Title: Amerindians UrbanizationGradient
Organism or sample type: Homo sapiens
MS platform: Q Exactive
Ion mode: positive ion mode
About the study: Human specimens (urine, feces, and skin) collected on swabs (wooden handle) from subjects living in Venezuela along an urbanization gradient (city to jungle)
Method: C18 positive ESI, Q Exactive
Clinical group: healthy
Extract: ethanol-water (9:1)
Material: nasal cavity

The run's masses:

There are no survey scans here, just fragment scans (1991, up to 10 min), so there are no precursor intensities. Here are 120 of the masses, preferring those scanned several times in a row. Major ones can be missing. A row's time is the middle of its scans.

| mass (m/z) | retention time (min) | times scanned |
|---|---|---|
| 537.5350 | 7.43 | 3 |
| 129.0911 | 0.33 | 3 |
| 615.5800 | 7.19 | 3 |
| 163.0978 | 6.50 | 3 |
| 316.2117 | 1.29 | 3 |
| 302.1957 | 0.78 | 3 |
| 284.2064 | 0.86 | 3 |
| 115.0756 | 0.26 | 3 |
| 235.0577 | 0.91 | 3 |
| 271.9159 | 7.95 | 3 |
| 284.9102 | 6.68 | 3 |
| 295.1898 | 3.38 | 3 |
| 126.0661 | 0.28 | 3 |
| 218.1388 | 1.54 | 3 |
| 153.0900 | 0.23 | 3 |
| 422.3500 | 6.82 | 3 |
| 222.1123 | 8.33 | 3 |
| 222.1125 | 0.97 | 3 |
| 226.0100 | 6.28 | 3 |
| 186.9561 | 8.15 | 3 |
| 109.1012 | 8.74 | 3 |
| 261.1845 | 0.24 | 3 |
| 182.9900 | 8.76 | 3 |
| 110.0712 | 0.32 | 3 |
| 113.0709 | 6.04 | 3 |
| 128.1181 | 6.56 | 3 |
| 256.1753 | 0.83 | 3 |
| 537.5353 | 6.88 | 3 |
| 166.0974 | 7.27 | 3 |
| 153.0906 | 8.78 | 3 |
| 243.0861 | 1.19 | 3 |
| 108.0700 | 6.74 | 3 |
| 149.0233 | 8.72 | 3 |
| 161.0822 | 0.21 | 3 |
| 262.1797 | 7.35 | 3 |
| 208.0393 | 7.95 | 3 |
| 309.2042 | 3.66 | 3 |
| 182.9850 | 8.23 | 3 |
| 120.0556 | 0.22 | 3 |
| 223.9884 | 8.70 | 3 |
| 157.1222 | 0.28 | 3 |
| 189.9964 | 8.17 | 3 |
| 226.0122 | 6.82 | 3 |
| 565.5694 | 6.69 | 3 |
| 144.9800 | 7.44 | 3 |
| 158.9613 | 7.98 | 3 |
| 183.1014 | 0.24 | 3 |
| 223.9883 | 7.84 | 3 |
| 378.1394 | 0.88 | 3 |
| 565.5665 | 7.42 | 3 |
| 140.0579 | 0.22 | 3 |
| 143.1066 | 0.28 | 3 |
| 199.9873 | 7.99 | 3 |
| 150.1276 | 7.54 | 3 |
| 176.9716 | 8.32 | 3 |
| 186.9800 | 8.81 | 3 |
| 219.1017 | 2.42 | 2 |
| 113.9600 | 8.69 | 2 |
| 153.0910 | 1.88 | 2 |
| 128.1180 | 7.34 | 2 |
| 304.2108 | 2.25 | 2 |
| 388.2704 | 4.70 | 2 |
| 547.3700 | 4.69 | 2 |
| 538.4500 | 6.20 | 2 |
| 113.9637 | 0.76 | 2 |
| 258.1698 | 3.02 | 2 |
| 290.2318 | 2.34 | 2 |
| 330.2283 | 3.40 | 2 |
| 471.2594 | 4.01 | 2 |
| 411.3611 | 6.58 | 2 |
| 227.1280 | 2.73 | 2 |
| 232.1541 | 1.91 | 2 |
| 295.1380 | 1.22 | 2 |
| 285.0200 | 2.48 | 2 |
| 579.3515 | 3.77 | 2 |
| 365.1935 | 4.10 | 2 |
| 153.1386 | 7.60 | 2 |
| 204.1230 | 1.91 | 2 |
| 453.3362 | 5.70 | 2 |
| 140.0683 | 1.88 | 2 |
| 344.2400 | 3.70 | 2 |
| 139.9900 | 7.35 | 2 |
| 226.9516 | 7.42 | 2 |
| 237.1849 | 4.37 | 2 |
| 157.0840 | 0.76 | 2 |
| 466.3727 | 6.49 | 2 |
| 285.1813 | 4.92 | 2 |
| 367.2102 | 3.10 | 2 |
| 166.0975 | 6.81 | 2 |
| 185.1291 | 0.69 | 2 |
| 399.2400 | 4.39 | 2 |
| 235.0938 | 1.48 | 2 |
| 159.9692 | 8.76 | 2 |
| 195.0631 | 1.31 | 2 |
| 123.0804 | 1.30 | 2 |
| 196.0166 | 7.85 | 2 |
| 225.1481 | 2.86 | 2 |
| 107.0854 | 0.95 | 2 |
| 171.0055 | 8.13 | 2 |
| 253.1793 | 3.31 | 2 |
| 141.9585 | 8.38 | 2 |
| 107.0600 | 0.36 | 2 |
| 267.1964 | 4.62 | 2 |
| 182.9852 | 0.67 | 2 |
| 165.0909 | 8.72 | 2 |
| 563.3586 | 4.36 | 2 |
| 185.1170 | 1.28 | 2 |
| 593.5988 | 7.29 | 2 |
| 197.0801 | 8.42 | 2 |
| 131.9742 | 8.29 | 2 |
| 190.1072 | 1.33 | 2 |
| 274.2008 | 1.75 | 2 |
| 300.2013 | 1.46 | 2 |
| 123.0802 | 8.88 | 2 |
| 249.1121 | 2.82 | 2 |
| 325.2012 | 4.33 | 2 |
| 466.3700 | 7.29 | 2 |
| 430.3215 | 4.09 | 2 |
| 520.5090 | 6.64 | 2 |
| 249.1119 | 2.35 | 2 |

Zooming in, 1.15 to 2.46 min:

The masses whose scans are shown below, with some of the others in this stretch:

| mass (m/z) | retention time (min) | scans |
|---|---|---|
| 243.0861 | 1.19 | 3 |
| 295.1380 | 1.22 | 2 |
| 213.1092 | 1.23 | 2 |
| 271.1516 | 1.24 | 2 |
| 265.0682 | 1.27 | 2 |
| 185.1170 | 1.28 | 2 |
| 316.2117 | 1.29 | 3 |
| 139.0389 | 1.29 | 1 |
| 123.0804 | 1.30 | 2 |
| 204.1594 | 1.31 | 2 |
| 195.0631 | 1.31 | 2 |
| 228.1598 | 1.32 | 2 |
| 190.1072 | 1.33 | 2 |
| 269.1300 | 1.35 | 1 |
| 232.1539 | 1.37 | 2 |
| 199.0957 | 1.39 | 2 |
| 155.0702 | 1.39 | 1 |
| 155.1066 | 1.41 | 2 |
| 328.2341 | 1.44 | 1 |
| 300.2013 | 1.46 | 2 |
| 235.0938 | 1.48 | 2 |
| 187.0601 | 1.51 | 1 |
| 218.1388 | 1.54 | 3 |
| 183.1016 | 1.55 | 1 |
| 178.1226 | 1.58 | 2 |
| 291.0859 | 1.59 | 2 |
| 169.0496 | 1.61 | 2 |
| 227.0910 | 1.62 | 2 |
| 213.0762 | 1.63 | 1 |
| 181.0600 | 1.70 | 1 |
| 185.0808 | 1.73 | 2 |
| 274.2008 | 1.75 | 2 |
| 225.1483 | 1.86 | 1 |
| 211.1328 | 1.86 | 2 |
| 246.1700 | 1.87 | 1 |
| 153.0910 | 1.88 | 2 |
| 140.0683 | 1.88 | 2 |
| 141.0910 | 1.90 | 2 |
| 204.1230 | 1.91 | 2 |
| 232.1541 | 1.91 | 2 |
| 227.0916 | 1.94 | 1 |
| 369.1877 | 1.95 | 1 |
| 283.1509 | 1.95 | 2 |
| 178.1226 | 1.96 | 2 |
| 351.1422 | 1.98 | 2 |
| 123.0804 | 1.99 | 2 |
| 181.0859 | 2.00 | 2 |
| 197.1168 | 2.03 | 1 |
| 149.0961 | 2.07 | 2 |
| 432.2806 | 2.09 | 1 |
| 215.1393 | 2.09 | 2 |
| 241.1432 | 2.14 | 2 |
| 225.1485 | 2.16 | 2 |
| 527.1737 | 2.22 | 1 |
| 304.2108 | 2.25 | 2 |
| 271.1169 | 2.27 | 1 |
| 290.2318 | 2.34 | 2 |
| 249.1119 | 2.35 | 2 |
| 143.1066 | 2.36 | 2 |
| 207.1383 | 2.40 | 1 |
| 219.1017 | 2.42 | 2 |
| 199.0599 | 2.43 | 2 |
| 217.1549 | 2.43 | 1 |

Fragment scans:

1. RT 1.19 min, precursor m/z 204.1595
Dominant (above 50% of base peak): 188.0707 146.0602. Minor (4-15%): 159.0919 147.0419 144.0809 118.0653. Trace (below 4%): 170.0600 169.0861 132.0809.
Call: The ion is C10H22NO3+. A better scan would help confirm this. Much of the strong signal is not assigned to this ion.

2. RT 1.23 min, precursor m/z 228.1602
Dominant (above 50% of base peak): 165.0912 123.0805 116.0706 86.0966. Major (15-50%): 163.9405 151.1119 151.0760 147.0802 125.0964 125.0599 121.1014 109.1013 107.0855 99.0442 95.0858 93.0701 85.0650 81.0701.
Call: The ion is C12H22NO3+.
Peaks:
- 81.0701 C6H9+
- 85.0650 C5H9O+
- 93.0701 C7H9+
- 95.0858 C7H11+
- 99.0442 C5H7O2+
- 107.0855 C8H11+
- 109.1013 C8H13+
- 123.0805 C8H11O+
- 125.0599 C7H9O2+
- 147.0802 C10H11O+
- 151.0760 C9H11O2+
- 151.1119 C10H15O+ loss of C2H7NO2
- 165.0912 C10H13O2+

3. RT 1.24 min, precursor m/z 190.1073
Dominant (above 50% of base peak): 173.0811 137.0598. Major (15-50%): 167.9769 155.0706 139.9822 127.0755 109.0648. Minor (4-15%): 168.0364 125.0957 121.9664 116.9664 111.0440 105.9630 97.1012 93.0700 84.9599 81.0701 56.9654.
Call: C8H16NO4+; most likely C8H12O4 as [M+NH4]+. No structure assigned.
Peaks:
- 81.0701 C6H9+
- 93.0700 C7H9+
- 97.1012 C7H13+ loss of CH3NO4
- 109.0648 C7H9O+
- 111.0440 C6H7O2+
- 127.0755 C7H11O2+ loss of CH5NO2
- 137.0598 C8H9O2+ loss of 2 H2O + NH3
- 155.0706 C8H11O3+ loss of H2O + NH3
- 173.0811 C8H13O4+ loss of NH3

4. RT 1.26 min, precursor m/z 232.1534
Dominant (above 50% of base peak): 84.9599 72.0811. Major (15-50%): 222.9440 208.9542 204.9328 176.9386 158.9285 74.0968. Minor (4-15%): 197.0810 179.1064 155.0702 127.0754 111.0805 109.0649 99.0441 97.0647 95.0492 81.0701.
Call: The ion is C11H22NO4+. Much of the strong signal is not assigned to this ion.

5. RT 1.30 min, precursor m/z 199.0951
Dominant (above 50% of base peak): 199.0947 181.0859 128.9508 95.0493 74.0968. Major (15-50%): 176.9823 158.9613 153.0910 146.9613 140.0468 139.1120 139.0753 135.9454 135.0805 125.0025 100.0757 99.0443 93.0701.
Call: Precursor loses H2O to 181.0859, CH2O2 to 153.0910, C2H4O2 to 139.0753, CH2O2 + H2O to 135.0805. Low-mass fragments fit 139.1120 C9H15O+, 99.0443 C5H7O2+, 93.0701 C7H9+.

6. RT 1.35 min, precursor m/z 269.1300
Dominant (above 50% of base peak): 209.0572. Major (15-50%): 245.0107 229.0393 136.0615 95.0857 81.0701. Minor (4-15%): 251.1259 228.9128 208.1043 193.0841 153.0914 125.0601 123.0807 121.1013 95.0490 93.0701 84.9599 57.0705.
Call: Low-mass fragments fit 125.0601 C7H9O2+, 123.0807 C8H11O+, 95.0857 C7H11+, 93.0701 C7H9+, 81.0701 C6H9+, 57.0705 C4H9+.

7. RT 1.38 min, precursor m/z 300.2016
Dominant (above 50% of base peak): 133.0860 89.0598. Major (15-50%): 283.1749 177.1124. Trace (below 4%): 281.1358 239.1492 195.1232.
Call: Best structure, with high confidence: Hexaethylene glycol, OCCOCCOCCOCCOCCOCCO (C12H26O7, [M+NH4]+). Class: Organooxygen compounds.
Peaks:
- 89.0598 C4H9O2+
- 283.1749 C12H27O7+ loss of NH3
Possible structures for C12H26O7 [M+NH4]+ (probability):
- Hexaethylene glycol, OCCOCCOCCOCCOCCOCCO: 0.94
- not listed: 0.06

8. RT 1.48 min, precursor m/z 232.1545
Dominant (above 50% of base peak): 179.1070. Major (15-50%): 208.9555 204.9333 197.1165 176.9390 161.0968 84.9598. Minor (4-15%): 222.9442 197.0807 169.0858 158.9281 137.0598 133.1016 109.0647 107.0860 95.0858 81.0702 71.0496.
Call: C11H22NO4+; most likely C11H18O4 as [M+NH4]+. No structure assigned.
Peaks:
- 71.0496 C4H7O+
- 81.0702 C6H9+
- 95.0858 C7H11+
- 107.0860 C8H11+
- 109.0647 C7H9O+
- 137.0598 C8H9O2+
- 161.0968 C11H13O+
- 169.0858 C9H13O3+
- 179.1070 C11H15O2+ loss of 2 H2O + NH3
- 197.1165 C11H17O3+ loss of H2O + NH3

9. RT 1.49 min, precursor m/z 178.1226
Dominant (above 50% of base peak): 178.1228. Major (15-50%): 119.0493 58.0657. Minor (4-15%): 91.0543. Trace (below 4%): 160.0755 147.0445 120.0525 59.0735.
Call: The ion is C11H16NO+. Class: Benzene and substituted derivatives.
Peaks:
- 58.0657 C3H8N+
- 91.0543 C7H7+ loss of C4H9NO
- 119.0493 C8H7O+ loss of C3H9N
- 178.1228 precursor
Possible structures for C11H16NO [M]+ (probability):
- (3-formylphenyl)methyl-trimethylazanium, C[N+](C)(C)Cc1cccc(C=O)c1: 0.31
- (2-formylphenyl)methyl-trimethylazanium, C[N+](C)(C)Cc1ccccc1C=O: 0.27
- trimethyl(phenacyl)azanium, C[N+](C)(C)CC(=O)c1ccccc1: 0.16
- (4-formylphenyl)methyl-trimethylazanium, C[N+](C)(C)Cc1ccc(C=O)cc1: 0.04
- not listed: 0.22

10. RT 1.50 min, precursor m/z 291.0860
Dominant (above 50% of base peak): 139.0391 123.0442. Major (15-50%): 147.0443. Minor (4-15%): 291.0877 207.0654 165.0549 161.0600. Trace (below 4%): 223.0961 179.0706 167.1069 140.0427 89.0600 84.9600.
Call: Level 2: epicatechin | C15H14O6 | [M+H]+ | Oc1cc(O)c2c(c1)OC(c1ccc(O)c(O)c1)C(O)C2 The isomer 3`,4,4`,5,7-Pentahydroxyflavan (Oc1cc(O)c2c(c1)OC(c1ccc(O)c(O)c1)CC2O) fits about as well. Compound class: Phenylpropanoids and polyketides > Flavonoids.
Peaks:
- 123.0442 C7H7O2+
- 139.0391 C7H7O3+
- 147.0443 C9H7O2+
- 161.0600 C10H9O2+
- 165.0549 C9H9O3+
- 179.0706 C10H11O3+
- 207.0654 C11H11O4+ loss of C4H4O2
- 291.0877 precursor

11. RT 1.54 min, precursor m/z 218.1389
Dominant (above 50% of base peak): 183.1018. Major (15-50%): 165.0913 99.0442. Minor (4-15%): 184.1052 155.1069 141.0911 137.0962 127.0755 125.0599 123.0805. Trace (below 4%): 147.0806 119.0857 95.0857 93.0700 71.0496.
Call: C10H20NO4+; most likely C10H16O4 as [M+NH4]+. No structure assigned.
Peaks:
- 99.0442 C5H7O2+
- 123.0805 C8H11O+
- 125.0599 C7H9O2+
- 127.0755 C7H11O2+ loss of C3H9NO2
- 137.0962 C9H13O+
- 141.0911 C8H13O2+ loss of C2H7NO2
- 155.1069 C9H15O2+ loss of CH5NO2
- 165.0913 C10H13O2+ loss of 2 H2O + NH3
- 183.1018 C10H15O3+ loss of H2O + NH3
Possible structures for C10H16O4 [M+NH4]+ (probability):
- 6,9-dioxo-decanoic acid, CC(=O)CCC(=O)CCCCC(=O)O: 0.18
- not listed: 0.82

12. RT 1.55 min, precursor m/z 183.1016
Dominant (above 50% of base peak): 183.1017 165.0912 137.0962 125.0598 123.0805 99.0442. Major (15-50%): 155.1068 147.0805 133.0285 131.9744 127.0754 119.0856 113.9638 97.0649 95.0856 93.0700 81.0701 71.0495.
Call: Elutes with scan 11, and the two masses fit one molecule, C10H16O4, as [M+NH4]+ there and [M+H-H2O]+ here. So this ion is probably C10H15O3+.
Peaks:
- 71.0495 C4H7O+
- 81.0701 C6H9+
- 93.0700 C7H9+ loss of C3H6O3
- 95.0856 C7H11+ loss of C3H4O3
- 97.0649 C6H9O+ loss of C4H6O2
- 99.0442 C5H7O2+ loss of C5H8O
- 119.0856 C9H11+ loss of CH2O2 + H2O
- 123.0805 C8H11O+ loss of C2H4O2
- 125.0598 C7H9O2+ loss of C3H6O
- 127.0754 C7H11O2+ loss of C3H4O
- 137.0962 C9H13O+ loss of CH2O2
- 147.0805 C10H11O+ loss of 2 H2O
- 155.1068 C9H15O2+ loss of CO
- 165.0912 C10H13O2+ loss of H2O
- 183.1017 precursor

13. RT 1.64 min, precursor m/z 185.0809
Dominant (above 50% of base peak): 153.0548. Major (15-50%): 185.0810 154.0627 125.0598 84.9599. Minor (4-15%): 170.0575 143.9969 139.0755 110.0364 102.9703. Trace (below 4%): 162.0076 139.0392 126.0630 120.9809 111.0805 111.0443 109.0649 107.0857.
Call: Formula C9H12O4, ion [M+H]+. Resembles 3,4,5-Trimethoxyphenol (COc1cc(O)cc(OC)c1OC) but not peak for peak; possibly an isomer.
Peaks:
- 111.0443 C6H7O2+ loss of C3H6O2
- 125.0598 C7H9O2+ loss of C2H4O2
- 139.0392 C7H7O3+ loss of C2H6O
- 153.0548 C8H9O3+ loss of CH4O
- 154.0627 C8H10O3+•
- 185.0810 precursor

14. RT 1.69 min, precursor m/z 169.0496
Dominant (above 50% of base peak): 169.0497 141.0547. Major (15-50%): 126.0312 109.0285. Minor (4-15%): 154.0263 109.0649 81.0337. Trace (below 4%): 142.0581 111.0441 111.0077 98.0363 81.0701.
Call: C8H9O4+; most likely C8H8O4 as [M+H]+. No structure assigned.
Peaks:
- 81.0337 C5H5O+ loss of C3H4O3
- 109.0285 C6H5O2+ loss of C2H4O2
- 126.0312 C6H6O3+•
- 141.0547 C7H9O3+ loss of CO
- 169.0497 precursor

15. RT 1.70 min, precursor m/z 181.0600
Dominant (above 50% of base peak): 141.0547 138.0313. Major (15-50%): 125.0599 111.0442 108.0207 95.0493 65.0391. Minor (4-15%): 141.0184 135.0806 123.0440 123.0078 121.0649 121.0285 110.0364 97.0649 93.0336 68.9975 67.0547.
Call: Tentative composition C8H9N2O3+.
Peaks:
- 65.0391 C5H5+
- 67.0547 C5H7+
- 68.9975 C3HO2+
- 93.0336 C6H5O+ loss of C2H4N2O2
- 95.0493 C6H7O+ loss of C2H2N2O2
- 97.0649 C6H9O+ loss of C2N2O2
- 108.0207 C6H4O2+•
- 111.0442 C6H7O2+ loss of C2H2N2O
- 121.0285 C7H5O2+ loss of CH4N2O
- 123.0440 C7H7O2+ loss of CH2N2O
- 125.0599 C7H9O2+ loss of CN2O
- 138.0313 C7H6O3+•
- 141.0547 C7H9O3+ loss of CN2

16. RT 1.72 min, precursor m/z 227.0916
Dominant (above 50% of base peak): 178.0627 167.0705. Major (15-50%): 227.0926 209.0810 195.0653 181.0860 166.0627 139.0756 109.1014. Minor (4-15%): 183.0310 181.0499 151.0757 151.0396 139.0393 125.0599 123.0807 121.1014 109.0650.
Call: The ion is C11H15O5+.
Peaks:
- 109.0650 C7H9O+
- 109.1014 C8H13+
- 123.0807 C8H11O+
- 125.0599 C7H9O2+
- 139.0393 C7H7O3+ loss of C4H8O2
- 139.0756 C8H11O2+ loss of C3H4O3
- 151.0396 C8H7O3+ loss of C3H8O2
- 151.0757 C9H11O2+ loss of C2H4O3
- 166.0627 C9H10O3+•
- 167.0705 C9H11O3+ loss of C2H4O2
- 178.0627 C10H10O3+•
- 181.0499 C9H9O4+ loss of C2H6O
- 181.0860 C10H13O3+ loss of CH2O2
- 195.0653 C10H11O4+ loss of CH4O
- 209.0810 C11H13O4+ loss of H2O
- 227.0926 precursor

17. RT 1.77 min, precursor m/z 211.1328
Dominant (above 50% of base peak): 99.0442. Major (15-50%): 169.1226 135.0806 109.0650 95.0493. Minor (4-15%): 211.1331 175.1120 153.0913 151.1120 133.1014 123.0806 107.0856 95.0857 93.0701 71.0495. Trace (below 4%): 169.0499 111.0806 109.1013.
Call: The ion is C12H19O3+.
Peaks:
- 71.0495 C4H7O+
- 93.0701 C7H9+
- 95.0493 C6H7O+
- 95.0857 C7H11+
- 99.0442 C5H7O2+
- 107.0856 C8H11+
- 109.0650 C7H9O+
- 123.0806 C8H11O+ loss of C4H8O2
- 135.0806 C9H11O+ loss of C3H8O2
- 151.1120 C10H15O+ loss of C2H4O2
- 153.0913 C9H13O2+ loss of C3H6O
- 169.1226 C10H17O2+ loss of C2H2O
- 175.1120 C12H15O+ loss of 2 H2O
- 211.1331 precursor

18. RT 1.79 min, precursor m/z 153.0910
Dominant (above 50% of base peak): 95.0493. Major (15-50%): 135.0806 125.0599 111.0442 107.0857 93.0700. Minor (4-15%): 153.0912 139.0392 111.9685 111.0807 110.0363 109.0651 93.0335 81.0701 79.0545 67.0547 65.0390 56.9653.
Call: The ion is C9H13O2+.
Peaks:
- 65.0390 C5H5+ loss of C4H8O2
- 67.0547 C5H7+ loss of C4H6O2
- 79.0545 C6H7+ loss of C3H6O2
- 81.0701 C6H9+ loss of C3H4O2
- 93.0335 C6H5O+ loss of C3H8O
- 93.0700 C7H9+ loss of C2H4O2
- 95.0493 C6H7O+ loss of C3H6O
- 107.0857 C8H11+ loss of CH2O2
- 109.0651 C7H9O+ loss of C2H4O
- 110.0363 C6H6O2+•
- 111.0442 C6H7O2+ loss of C3H6
- 111.0807 C7H11O+ loss of C2H2O
- 125.0599 C7H9O2+ loss of C2H4
- 135.0806 C9H11O+ loss of H2O
- 153.0912 precursor

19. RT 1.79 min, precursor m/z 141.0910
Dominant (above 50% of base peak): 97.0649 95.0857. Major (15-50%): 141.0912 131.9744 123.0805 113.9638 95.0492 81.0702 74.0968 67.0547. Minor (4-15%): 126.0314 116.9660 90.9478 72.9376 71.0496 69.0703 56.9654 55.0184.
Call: The ion is C8H13O2+.
Peaks:
- 55.0184 C3H3O+ loss of C5H10O
- 67.0547 C5H7+ loss of C3H6O2
- 69.0703 C5H9+ loss of C3H4O2
- 71.0496 C4H7O+ loss of C4H6O
- 81.0702 C6H9+ loss of C2H4O2
- 95.0492 C6H7O+ loss of C2H6O
- 95.0857 C7H11+ loss of CH2O2
- 97.0649 C6H9O+ loss of C2H4O
- 123.0805 C8H11O+ loss of H2O
- 141.0912 precursor

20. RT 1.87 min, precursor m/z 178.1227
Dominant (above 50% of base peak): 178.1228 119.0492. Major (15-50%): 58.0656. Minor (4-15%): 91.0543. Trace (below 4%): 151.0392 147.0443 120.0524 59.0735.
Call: The ion is C11H16NO+.
Peaks:
- 58.0656 C3H8N+
- 91.0543 C7H7+ loss of C4H9NO
- 119.0492 C8H7O+ loss of C3H9N
- 178.1228 precursor
Possible structures for C11H16NO [M]+ (probability):
- (3-formylphenyl)methyl-trimethylazanium, C[N+](C)(C)Cc1cccc(C=O)c1: 0.30
- (2-formylphenyl)methyl-trimethylazanium, C[N+](C)(C)Cc1ccccc1C=O: 0.27
- trimethyl(phenacyl)azanium, C[N+](C)(C)CC(=O)c1ccccc1: 0.16
- (4-formylphenyl)methyl-trimethylazanium, C[N+](C)(C)Cc1ccc(C=O)cc1: 0.04
- not listed: 0.23

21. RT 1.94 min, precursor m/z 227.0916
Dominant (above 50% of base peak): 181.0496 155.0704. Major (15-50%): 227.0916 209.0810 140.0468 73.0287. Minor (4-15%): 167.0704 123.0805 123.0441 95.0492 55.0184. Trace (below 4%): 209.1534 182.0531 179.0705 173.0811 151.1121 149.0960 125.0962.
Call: C11H15O5+; most likely C11H14O5 as [M+H]+. No structure assigned. Class: Organooxygen compounds.
Peaks:
- 55.0184 C3H3O+
- 73.0287 C3H5O2+
- 95.0492 C6H7O+
- 123.0441 C7H7O2+
- 123.0805 C8H11O+
- 140.0468 C7H8O3+•
- 155.0704 C8H11O3+ loss of C3H4O2
- 167.0704 C9H11O3+ loss of C2H4O2
- 181.0496 C9H9O4+ loss of C2H6O
- 209.0810 C11H13O4+ loss of H2O
- 227.0916 precursor
Possible structures for C11H14O5 [M+H]+ (probability):
- COc1cc(C(=O)CCO)cc(OC)c1O: 0.44
- COc1cc(C(=O)CCO)cc(CO)c1O: 0.03
- not listed: 0.53

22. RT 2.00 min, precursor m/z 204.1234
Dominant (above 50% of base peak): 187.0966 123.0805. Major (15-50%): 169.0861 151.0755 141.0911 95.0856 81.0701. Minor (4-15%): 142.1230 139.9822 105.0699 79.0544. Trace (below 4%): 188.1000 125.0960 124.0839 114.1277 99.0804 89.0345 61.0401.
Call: The ion is C9H18NO4+.
Peaks:
- 79.0544 C6H7+
- 81.0701 C6H9+
- 95.0856 C7H11+
- 105.0699 C8H9+
- 123.0805 C8H11O+
- 141.0911 C8H13O2+ loss of CH5NO2
- 151.0755 C9H11O2+ loss of 2 H2O + NH3
- 169.0861 C9H13O3+ loss of H2O + NH3
- 187.0966 C9H15O4+ loss of NH3

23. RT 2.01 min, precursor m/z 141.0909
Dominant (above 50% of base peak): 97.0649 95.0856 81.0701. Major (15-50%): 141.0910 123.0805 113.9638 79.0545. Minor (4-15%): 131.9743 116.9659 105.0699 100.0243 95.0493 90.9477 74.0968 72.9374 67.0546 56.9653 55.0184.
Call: The ion is C8H13O2+.
Peaks:
- 55.0184 C3H3O+ loss of C5H10O
- 67.0546 C5H7+ loss of C3H6O2
- 79.0545 C6H7+ loss of C2H6O2
- 81.0701 C6H9+ loss of C2H4O2
- 95.0493 C6H7O+ loss of C2H6O
- 95.0856 C7H11+ loss of CH2O2
- 97.0649 C6H9O+ loss of C2H4O
- 105.0699 C8H9+ loss of 2 H2O
- 123.0805 C8H11O+ loss of H2O
- 141.0910 precursor

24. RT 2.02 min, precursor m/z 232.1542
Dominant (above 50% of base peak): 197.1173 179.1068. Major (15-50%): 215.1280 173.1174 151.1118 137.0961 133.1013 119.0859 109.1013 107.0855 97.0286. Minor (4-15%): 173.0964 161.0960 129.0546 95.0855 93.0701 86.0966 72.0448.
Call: The ion is C11H22NO4+.
Peaks:
- 93.0701 C7H9+
- 95.0855 C7H11+
- 97.0286 C5H5O2+
- 107.0855 C8H11+
- 109.1013 C8H13+
- 119.0859 C9H11+
- 129.0546 C6H9O3+
- 137.0961 C9H13O+
- 151.1118 C10H15O+
- 161.0960 C11H13O+
- 173.1174 C9H17O3+ loss of C2H5NO
- 179.1068 C11H15O2+ loss of 2 H2O + NH3
- 197.1173 C11H17O3+ loss of H2O + NH3
- 215.1280 C11H19O4+ loss of NH3

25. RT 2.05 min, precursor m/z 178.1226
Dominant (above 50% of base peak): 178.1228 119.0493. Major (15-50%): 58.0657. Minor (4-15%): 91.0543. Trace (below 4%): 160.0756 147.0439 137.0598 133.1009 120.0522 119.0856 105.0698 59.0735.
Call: The ion is C11H16NO+.
Peaks:
- 58.0657 C3H8N+
- 91.0543 C7H7+ loss of C4H9NO
- 119.0493 C8H7O+ loss of C3H9N
- 178.1228 precursor
Possible structures for C11H16NO [M]+ (probability):
- (2-formylphenyl)methyl-trimethylazanium, C[N+](C)(C)Cc1ccccc1C=O: 0.16
- trimethyl(phenacyl)azanium, C[N+](C)(C)CC(=O)c1ccccc1: 0.09
- (3-formylphenyl)methyl-trimethylazanium, C[N+](C)(C)Cc1cccc(C=O)c1: 0.06
- not listed: 0.69

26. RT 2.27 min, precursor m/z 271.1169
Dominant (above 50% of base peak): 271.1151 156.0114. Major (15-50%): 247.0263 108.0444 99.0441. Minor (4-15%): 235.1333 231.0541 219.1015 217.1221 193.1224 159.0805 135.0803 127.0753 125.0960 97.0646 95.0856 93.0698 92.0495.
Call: Low-mass fragments fit 95.0856 C7H11+, 93.0698 C7H9+, 92.0495 C6H6N+.

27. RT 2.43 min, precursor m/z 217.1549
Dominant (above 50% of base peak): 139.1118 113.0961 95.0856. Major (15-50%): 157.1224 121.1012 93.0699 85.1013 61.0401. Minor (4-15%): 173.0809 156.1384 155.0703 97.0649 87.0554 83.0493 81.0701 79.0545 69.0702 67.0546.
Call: C10H21N2O3+; most likely C10H20N2O3 as [M+H]+. No structure assigned.
Peaks:
- 67.0546 C5H7+
- 69.0702 C5H9+
- 79.0545 C6H7+
- 81.0701 C6H9+
- 83.0493 C5H7O+
- 85.1013 C6H13+
- 87.0554 C3H7N2O+
- 93.0699 C7H9+
- 95.0856 C7H11+
- 97.0649 C6H9O+
- 113.0961 C7H13O+
- 139.1118 C9H15O+ loss of CH6N2O2
- 156.1384 C9H18NO+ loss of CH3NO2
- 157.1224 C9H17O2+ loss of CH4N2O

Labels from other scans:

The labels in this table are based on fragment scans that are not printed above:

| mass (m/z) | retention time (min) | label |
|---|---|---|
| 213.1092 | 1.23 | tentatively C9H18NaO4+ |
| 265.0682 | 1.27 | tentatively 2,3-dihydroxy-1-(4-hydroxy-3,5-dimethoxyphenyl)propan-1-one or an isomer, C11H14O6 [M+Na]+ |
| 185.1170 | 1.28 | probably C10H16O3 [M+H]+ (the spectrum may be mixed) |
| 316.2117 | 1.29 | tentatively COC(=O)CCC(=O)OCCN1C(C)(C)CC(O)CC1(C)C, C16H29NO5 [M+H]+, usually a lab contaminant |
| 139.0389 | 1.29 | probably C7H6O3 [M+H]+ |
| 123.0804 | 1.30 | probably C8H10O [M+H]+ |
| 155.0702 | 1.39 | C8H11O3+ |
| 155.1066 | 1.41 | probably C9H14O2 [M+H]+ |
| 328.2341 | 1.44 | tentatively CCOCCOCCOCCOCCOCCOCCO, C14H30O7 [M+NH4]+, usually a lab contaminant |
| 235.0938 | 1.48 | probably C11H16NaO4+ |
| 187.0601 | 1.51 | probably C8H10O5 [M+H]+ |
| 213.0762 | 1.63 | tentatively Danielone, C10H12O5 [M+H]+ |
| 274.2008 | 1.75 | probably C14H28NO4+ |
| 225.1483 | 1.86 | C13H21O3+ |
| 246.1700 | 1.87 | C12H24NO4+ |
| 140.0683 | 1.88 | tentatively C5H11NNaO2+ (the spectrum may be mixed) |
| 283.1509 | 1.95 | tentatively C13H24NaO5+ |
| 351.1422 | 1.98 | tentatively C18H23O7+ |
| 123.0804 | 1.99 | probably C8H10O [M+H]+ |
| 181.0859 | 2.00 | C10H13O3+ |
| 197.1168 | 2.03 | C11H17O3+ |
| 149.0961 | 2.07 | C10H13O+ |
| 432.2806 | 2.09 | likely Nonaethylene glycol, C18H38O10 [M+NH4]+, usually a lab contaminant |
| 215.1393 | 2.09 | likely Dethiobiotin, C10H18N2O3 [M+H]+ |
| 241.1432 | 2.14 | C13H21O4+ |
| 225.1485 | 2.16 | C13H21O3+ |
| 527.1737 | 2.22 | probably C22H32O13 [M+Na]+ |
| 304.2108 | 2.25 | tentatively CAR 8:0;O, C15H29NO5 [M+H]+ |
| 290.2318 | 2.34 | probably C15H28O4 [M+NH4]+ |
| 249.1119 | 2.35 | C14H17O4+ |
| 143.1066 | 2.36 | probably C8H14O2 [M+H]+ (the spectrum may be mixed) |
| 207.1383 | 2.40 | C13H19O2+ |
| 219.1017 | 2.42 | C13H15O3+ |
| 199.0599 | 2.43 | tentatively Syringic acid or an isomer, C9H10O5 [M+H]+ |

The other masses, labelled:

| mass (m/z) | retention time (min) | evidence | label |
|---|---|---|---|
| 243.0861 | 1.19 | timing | probably [M+H]+ of the molecule that gives 265.0682 (C11H14O6) |
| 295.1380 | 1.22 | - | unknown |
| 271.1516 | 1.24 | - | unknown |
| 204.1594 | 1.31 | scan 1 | probably C10H22NO3+ (the spectrum may be mixed) |
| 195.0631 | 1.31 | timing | probably [M+Na]+ of the molecule that gives 190.1072 (C8H12O4) |
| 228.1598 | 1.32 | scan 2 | C12H22NO3+ |
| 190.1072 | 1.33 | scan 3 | probably C8H12O4 [M+NH4]+ |
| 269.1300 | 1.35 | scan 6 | unknown |
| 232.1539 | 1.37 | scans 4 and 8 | probably C11H18O4 [M+NH4]+ |
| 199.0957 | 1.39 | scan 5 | unknown |
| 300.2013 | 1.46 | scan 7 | Hexaethylene glycol, C12H26O7 [M+NH4]+, usually a lab contaminant |
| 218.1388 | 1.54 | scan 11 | probably C10H16O4 [M+NH4]+ |
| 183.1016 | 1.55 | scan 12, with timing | probably [M+H-H2O]+ of the molecule that gives 218.1388 (C10H16O4) |
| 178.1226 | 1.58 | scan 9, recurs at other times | C11H16NO+ (perhaps background, or a peak's tail) |
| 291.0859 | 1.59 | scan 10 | putatively epicatechin or an isomer, C15H14O6 [M+H]+ |
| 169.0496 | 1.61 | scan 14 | probably C8H8O4 [M+H]+ |
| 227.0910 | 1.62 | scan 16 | C11H15O5+ |
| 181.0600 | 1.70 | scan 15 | tentatively C8H9N2O3+ |
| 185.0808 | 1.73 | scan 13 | tentatively 3,4,5-Trimethoxyphenol or an isomer, C9H12O4 [M+H]+ |
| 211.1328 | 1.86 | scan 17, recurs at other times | C12H19O3+ (perhaps background, or a peak's tail) |
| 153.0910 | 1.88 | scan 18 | C9H13O2+ |
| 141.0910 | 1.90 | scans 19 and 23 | C8H13O2+ |
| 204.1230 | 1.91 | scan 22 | C9H18NO4+ |
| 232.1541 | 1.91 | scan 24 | C11H22NO4+ |
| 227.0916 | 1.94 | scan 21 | probably C11H14O5 [M+H]+ |
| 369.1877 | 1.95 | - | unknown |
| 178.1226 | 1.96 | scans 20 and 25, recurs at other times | C11H16NO+ (perhaps background, or a peak's tail) |
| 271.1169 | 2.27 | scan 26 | unknown |
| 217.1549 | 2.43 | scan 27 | probably C10H20N2O3 [M+H]+ |

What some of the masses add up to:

- At 1.27 min, 2 masses probably come from one molecule, tentatively 2,3-dihydroxy-1-(4-hydroxy-3,5-dimethoxyphenyl)propan-1-one or an isomer (C11H14O6): 265.0682 [M+Na]+ and 243.0861 [M+H]+.
- At 1.33 min, 2 masses probably come from one molecule, C8H12O4: 190.1072 [M+NH4]+ and 195.0631 [M+Na]+.
- At 1.54 min, 2 masses probably come from one molecule, C10H16O4: 218.1388 [M+NH4]+ and 183.1016 [M+H-H2O]+.